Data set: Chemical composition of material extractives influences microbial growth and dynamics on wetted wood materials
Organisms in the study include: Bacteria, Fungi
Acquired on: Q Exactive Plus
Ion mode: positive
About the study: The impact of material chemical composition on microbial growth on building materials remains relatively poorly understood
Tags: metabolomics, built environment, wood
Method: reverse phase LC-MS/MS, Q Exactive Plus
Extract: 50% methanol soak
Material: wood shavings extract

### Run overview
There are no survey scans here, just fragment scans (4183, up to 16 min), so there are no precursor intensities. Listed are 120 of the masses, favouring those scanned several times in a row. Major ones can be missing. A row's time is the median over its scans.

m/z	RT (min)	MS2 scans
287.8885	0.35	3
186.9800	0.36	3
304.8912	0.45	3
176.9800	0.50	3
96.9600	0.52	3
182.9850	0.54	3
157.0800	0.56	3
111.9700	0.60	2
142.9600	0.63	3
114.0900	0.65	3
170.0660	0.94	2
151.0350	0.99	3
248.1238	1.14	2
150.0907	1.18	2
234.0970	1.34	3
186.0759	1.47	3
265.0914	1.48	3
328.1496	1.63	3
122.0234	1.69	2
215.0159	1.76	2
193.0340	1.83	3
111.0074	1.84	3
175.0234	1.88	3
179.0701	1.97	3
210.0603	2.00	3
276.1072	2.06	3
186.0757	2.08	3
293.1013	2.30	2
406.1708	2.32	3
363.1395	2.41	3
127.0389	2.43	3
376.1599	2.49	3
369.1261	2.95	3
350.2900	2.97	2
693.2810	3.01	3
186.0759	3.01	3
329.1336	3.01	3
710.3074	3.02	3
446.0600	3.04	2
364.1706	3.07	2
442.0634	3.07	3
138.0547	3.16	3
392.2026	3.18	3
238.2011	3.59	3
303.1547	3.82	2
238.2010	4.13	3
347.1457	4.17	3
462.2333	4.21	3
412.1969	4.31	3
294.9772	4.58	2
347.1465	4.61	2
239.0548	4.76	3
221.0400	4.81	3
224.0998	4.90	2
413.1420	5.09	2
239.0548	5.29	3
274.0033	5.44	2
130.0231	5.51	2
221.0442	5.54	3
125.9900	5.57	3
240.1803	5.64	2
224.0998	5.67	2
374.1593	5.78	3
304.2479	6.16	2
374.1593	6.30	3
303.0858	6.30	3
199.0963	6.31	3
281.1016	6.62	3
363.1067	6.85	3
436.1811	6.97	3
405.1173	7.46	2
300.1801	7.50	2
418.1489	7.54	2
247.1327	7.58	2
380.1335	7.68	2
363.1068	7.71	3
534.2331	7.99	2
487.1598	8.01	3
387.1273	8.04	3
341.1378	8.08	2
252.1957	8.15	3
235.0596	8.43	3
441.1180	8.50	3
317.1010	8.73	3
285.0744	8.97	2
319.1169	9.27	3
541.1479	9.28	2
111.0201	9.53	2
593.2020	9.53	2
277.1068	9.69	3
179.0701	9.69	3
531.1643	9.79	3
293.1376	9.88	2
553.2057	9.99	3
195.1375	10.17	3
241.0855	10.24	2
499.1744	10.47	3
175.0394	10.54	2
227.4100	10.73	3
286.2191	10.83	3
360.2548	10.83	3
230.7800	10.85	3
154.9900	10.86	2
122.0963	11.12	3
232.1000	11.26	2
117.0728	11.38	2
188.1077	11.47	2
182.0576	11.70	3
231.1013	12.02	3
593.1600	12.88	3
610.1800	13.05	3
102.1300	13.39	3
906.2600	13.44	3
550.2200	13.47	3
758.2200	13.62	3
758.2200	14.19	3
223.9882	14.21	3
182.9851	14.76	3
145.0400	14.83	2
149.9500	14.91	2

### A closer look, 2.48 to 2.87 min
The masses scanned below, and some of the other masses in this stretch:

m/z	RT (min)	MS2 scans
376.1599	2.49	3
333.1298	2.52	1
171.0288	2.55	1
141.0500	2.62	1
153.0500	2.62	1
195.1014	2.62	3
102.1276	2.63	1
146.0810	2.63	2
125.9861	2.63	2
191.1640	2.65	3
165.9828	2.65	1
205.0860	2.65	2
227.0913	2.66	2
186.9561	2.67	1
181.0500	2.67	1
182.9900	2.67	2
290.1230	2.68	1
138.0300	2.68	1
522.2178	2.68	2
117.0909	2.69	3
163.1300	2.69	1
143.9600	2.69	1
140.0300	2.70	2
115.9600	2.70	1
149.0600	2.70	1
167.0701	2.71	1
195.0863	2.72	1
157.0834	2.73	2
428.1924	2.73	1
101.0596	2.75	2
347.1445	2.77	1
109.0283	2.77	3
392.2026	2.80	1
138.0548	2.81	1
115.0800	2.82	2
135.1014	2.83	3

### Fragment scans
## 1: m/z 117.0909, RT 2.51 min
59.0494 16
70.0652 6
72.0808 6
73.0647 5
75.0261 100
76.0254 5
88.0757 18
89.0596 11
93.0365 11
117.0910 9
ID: Tentative composition C6H13O2+. A better scan would help confirm this. Some main peaks are unassigned, so the spectrum may be mixed.

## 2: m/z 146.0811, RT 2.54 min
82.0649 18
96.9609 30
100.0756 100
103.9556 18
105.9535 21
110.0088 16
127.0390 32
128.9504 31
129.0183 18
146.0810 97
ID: Likely formula C6H11NO3 ([M+H]+, ion C6H12NO3+).

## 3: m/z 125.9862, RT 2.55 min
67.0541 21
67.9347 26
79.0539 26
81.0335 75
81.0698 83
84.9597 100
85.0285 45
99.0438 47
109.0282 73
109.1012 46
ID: No confident formula. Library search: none.

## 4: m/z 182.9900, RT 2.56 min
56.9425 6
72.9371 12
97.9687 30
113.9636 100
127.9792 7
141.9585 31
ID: Likely inorganic or metal-containing ion. (p = 0.80)

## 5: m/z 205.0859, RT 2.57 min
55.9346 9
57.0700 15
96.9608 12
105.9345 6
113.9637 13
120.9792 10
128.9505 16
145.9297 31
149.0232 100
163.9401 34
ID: [M+H-H2O]+ of C12H14O4; best candidate, uncertain: Monobutyl phthalate, CCCCOC(=O)c1ccccc1C(=O)O. Some main peaks are unassigned, so the spectrum may be mixed.

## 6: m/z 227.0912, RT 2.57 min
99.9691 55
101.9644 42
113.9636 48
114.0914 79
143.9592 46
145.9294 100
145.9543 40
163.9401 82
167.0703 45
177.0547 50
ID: Composition C11H15O5+; not identified further. A better scan would help confirm this. Some main peaks are unassigned, so the spectrum may be mixed.

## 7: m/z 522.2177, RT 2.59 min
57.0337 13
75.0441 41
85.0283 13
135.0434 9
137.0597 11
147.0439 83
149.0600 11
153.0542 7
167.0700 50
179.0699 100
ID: Likely formula C22H32O13 ([M+NH4]+, ion C22H36NO13+). (p = 0.75).
Peak assignments:
  m/z 57.0337 C3H5O+
  m/z 75.0441 C3H7O2+
  m/z 85.0283 C4H5O2+
  m/z 135.0434 C8H7O2+
  m/z 137.0597 C8H9O2+
  m/z 147.0439 C9H7O2+
  m/z 149.0600 C9H9O2+
  m/z 153.0542 C8H9O3+
  m/z 167.0700 C9H11O3+
  m/z 179.0699 C10H11O3+

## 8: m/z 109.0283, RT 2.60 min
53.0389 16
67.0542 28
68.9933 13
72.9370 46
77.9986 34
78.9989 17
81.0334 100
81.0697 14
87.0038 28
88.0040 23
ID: Composition C6H5O2+; not identified further. Some main peaks are unassigned, so the spectrum may be mixed.

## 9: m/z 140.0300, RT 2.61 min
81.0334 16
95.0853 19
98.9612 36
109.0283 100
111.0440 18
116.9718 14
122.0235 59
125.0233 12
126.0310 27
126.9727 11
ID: No confident formula. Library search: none.

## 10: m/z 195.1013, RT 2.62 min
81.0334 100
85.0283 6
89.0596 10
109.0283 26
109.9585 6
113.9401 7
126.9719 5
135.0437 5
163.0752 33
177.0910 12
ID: Likely formula C11H14O3 ([M+H]+, ion C11H15O3+). (p = 0.81).
Peak assignments:
  m/z 81.0334 C5H5O+
  m/z 85.0283 C4H5O2+
  m/z 109.0283 C6H5O2+ (C5H10O lost)
  m/z 135.0437 C8H7O2+ (C3H8O lost)
  m/z 163.0752 C10H11O2+ (CH4O lost)
  m/z 177.0910 C11H13O2+ (H2O lost)

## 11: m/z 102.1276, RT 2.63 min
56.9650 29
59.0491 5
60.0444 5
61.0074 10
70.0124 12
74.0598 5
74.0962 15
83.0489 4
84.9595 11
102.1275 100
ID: Composition C6H16N+; not identified further.

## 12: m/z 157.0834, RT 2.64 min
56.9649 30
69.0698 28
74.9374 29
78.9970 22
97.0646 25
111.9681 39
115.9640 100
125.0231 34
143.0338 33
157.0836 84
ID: Tentative composition C6H14NaO3+. A better scan would help confirm this. Some main peaks are unassigned, so the spectrum may be mixed.

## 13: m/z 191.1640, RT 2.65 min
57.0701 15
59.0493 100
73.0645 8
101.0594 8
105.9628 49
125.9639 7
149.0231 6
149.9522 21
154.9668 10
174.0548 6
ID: Likely formula C10H22O3 ([M+H]+, ion C10H23O3+). (p = 0.82). Likely class: Organooxygen compounds.
Candidates for C10H22O3 [M+H]+, with the chance of each:
  1-(1-butoxypropan-2-yloxy)propan-2-ol, CCCCOCC(C)OCC(C)O (0.18)
  2-(2-butoxypropoxy)propan-1-ol, CCCCOC(C)COC(C)CO (0.05)
  other (0.77)
Peak assignments:
  m/z 57.0701 C4H9+
  m/z 59.0493 C3H7O+
  m/z 73.0645 C4H9O+
  m/z 101.0594 C5H9O2+

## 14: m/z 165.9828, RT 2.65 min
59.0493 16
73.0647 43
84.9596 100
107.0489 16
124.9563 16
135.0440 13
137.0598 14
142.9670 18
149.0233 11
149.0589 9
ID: Likely inorganic or metal-containing ion. A better scan would help confirm this. (p = 0.77)

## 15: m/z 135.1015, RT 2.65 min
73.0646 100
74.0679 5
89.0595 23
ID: [M+H]+ of C6H14O3, probably 2-(2-Ethoxyethoxy)ethanol, CCOCCOCCO. (p = 0.80). Likely class: Organooxygen compounds.
Candidates for C6H14O3 [M+H]+, with the chance of each:
  2-(2-Ethoxyethoxy)ethanol, CCOCCOCCO (0.80)
  other (0.20)
Peak assignments:
  m/z 73.0646 C4H9O+ (*CCOCC)
  m/z 89.0595 C4H9O2+ (C2H6O lost)

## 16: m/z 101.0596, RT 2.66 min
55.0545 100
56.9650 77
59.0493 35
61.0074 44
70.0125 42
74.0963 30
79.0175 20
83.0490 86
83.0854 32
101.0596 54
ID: Likely formula C5H8O2 ([M+H]+, ion C5H9O2+).

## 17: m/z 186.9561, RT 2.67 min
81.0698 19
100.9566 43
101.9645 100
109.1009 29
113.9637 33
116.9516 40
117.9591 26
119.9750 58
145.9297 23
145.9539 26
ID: Likely inorganic or metal-containing ion. (p = 0.80)

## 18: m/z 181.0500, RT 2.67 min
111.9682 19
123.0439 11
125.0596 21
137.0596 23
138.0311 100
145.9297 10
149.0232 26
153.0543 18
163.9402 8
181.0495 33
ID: Likely formula C9H8O4 ([M+H]+, ion C9H9O4+). (p = 0.84).
Candidates for C9H8O4 [M+H]+, with the chance of each:
  COc1cc(C=O)cc2c1OCO2 (0.18)
  6-hydroxy-7-methoxy-3H-1-benzofuran-2-one, COc1c(O)ccc2c1OC(=O)C2 (0.03)
  COC1=CC(=O)C2(CO2)C(C=O)=C1 (0.03)
  other (0.76)
Peak assignments:
  m/z 123.0439 C7H7O2+ (C2H2O2 lost)
  m/z 125.0596 C7H9O2+ (C2O2 lost)
  m/z 137.0596 C8H9O2+ (CO2 lost)
  m/z 149.0232 C8H5O3+ (CH4O lost)
  m/z 153.0543 C8H9O3+ (CO lost)
  m/z 181.0495 C9H9O4+ precursor

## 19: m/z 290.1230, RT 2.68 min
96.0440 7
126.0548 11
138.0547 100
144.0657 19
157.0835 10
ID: Mass differences fit C6H10O4 to 144.0657. By mass alone: 144.0657 C6H10NO3+. No confident formula. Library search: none.

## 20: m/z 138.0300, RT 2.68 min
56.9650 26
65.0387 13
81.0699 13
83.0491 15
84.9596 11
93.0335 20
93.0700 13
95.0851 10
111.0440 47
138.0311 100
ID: By mass alone: 65.0387 C5H5+. No confident formula. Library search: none.

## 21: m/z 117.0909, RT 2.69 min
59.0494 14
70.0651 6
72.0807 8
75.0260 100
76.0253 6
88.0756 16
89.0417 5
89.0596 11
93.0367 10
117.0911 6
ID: Tentative composition C6H13O2+. A better scan would help confirm this. Some main peaks are unassigned, so the spectrum may be mixed.

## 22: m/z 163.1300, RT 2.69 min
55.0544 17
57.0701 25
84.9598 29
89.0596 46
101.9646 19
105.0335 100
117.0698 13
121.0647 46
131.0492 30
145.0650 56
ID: By mass alone: 89.0596 C4H9O2+. No confident formula. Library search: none.

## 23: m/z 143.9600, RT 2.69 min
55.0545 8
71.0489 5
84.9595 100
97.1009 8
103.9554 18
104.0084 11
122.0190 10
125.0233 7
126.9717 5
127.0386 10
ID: No confident formula. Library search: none.

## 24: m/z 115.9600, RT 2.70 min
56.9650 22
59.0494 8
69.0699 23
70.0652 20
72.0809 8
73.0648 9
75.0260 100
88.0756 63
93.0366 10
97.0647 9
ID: No confident formula. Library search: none.

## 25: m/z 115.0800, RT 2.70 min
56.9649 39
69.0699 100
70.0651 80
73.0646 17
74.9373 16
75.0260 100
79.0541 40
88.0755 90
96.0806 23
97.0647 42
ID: No confident formula. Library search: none.

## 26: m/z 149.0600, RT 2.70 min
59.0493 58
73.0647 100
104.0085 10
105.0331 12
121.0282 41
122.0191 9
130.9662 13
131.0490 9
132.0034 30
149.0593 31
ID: Composition C9H9O2+; not identified further.

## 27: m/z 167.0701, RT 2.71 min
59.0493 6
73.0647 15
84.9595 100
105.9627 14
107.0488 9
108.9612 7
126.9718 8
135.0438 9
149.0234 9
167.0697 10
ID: Likely formula C9H10O3 ([M+H]+, ion C9H11O3+). Some main peaks are unassigned, so the spectrum may be mixed.

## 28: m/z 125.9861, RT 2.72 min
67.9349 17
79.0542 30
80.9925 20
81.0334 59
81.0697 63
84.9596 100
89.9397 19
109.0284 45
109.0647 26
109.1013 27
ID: No confident formula. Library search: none.

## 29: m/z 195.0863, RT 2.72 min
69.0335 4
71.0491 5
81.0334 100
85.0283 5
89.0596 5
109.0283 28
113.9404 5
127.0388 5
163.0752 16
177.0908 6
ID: Tentatively Quebrachitol, COC1C(O)C(O)C(O)C(O)C1O or a related isomer (C7H14O6, [M+H]+). (p = 0.50).
Candidates for C7H14O6 [M+H]+, with the chance of each:
  Quebrachitol, COC1C(O)C(O)C(O)C(O)C1O (0.30)
  other (0.70)
Peak assignments:
  m/z 69.0335 C4H5O+
  m/z 71.0491 C4H7O+
  m/z 81.0334 C5H5O+
  m/z 85.0283 C4H5O2+
  m/z 89.0596 C4H9O2+
  m/z 109.0283 C6H5O2+
  m/z 127.0388 C6H7O3+

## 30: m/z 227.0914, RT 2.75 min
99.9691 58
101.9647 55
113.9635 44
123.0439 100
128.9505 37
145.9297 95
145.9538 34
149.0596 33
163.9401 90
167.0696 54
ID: Likely formula C11H14O5 ([M+H]+, ion C11H15O5+). Some main peaks are unassigned, so the spectrum may be mixed.

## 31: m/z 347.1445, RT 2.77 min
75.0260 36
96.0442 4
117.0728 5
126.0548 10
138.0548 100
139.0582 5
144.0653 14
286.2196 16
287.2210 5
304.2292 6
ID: Tentative composition C14H23N2O8+. (p = 0.58).
Candidates for C14H24N2O9 [M+H-H2O]+, with the chance of each:
  (NAM)-A, CC(=O)NC1C(O)OC(CO)C(O)C1OC(C)C(=O)NC(C)C(=O)O (0.11)
  other (0.89)
Peak assignments:
  m/z 96.0442 C5H6NO+
  m/z 126.0548 C6H8NO2+
  m/z 138.0548 C7H8NO2+
  m/z 144.0653 C6H10NO3+

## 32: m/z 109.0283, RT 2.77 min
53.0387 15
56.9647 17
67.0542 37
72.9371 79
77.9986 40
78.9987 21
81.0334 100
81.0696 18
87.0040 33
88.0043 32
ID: Composition C6H5O2+; not identified further. Possibly formed in the source. Some main peaks are unassigned, so the spectrum may be mixed.

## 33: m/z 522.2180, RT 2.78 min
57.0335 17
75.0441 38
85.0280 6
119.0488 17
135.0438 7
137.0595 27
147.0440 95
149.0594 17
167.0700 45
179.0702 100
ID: Likely formula C22H32O13 ([M+NH4]+, ion C22H36NO13+). (p = 0.75).
Peak assignments:
  m/z 57.0335 C3H5O+
  m/z 75.0441 C3H7O2+
  m/z 85.0280 C4H5O2+
  m/z 119.0488 C8H7O+
  m/z 135.0438 C8H7O2+
  m/z 137.0595 C8H9O2+
  m/z 147.0440 C9H7O2+
  m/z 149.0594 C9H9O2+
  m/z 167.0700 C9H11O3+
  m/z 179.0702 C10H11O3+

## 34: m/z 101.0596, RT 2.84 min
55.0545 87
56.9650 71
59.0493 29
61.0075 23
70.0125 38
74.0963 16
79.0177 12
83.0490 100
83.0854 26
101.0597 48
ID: Likely formula C5H8O2 ([M+H]+, ion C5H9O2+). (p = 0.97).
Candidates for C5H8O2 [M+H]+, with the chance of each:
  Acetylacetone, CC(=O)CC(C)=O (0.18)
  3,3-Dimethylacrylic acid, CC(C)=CC(=O)O (0.06)
  Glutaraldehyde, O=CCCCC=O (0.05)
  Gamma-Valerolactone, CC1CCC(=O)O1 (0.05)
  4-Oxopentanal, CC(=O)CCC=O (0.04)
  other (0.62)
Peak assignments:
  m/z 55.0545 C4H7+ (CH2O2 lost)
  m/z 59.0493 C3H7O+ (C2H2O lost)
  m/z 83.0490 C5H7O+ (H2O lost)
  m/z 101.0597 C5H9O2+ precursor

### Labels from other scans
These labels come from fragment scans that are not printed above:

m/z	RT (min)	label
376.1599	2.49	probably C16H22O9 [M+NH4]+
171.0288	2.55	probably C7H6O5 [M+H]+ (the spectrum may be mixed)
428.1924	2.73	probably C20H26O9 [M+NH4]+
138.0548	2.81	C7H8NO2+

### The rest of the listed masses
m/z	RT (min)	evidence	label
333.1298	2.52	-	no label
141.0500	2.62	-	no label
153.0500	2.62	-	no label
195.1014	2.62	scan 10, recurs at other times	probably C11H14O3 [M+H]+ (perhaps background, or a peak's tail)
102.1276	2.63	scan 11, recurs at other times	probably C6H16N+ (perhaps background, or a peak's tail)
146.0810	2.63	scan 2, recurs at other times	probably C6H11NO3 [M+H]+ (perhaps background, or a peak's tail)
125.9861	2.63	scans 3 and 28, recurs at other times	no label (perhaps background, or a peak's tail)
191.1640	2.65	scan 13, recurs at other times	probably C10H22O3 [M+H]+ (perhaps background, or a peak's tail)
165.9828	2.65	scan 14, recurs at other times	probably an inorganic or metal-containing ion (perhaps background, or a peak's tail)
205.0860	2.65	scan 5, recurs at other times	tentatively Monobutyl phthalate, C12H14O4 [M+H-H2O]+ (the spectrum may be mixed), usually a lab contaminant (perhaps background, or a peak's tail)
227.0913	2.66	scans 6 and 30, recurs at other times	probably C11H14O5 [M+H]+ (the spectrum may be mixed) (perhaps background, or a peak's tail)
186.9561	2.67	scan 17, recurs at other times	probably an inorganic or metal-containing ion (perhaps background, or a peak's tail)
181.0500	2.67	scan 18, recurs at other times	probably C9H8O4 [M+H]+ (perhaps background, or a peak's tail)
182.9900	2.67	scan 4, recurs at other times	probably an inorganic or metal-containing ion (perhaps background, or a peak's tail)
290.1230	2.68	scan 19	no label
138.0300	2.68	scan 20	no label
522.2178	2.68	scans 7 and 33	probably C22H32O13 [M+NH4]+
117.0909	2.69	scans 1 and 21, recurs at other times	tentatively C6H13O2+ (the spectrum may be mixed) (perhaps background, or a peak's tail)
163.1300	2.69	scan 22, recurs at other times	no label (perhaps background, or a peak's tail)
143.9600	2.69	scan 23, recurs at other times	no label (perhaps background, or a peak's tail)
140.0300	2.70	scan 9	no label
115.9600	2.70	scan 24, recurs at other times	no label (perhaps background, or a peak's tail)
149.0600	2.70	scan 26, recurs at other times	probably C9H9O2+ (perhaps background, or a peak's tail)
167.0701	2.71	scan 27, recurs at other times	probably C9H10O3 [M+H]+ (the spectrum may be mixed) (perhaps background, or a peak's tail)
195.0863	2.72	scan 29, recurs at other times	tentatively Quebrachitol or an isomer, C7H14O6 [M+H]+ (perhaps background, or a peak's tail)
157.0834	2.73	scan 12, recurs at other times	tentatively C6H14NaO3+ (the spectrum may be mixed) (perhaps background, or a peak's tail)
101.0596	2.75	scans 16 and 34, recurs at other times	probably C5H8O2 [M+H]+ (perhaps background, or a peak's tail)
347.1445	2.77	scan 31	tentatively C14H23N2O8+
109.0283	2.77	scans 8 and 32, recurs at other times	probably C6H5O2+ (the spectrum may be mixed) (perhaps background, or a peak's tail)
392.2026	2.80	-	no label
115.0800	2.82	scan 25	no label
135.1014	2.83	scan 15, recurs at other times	likely 2-(2-Ethoxyethoxy)ethanol, C6H14O3 [M+H]+, usually a lab contaminant (perhaps background, or a peak's tail)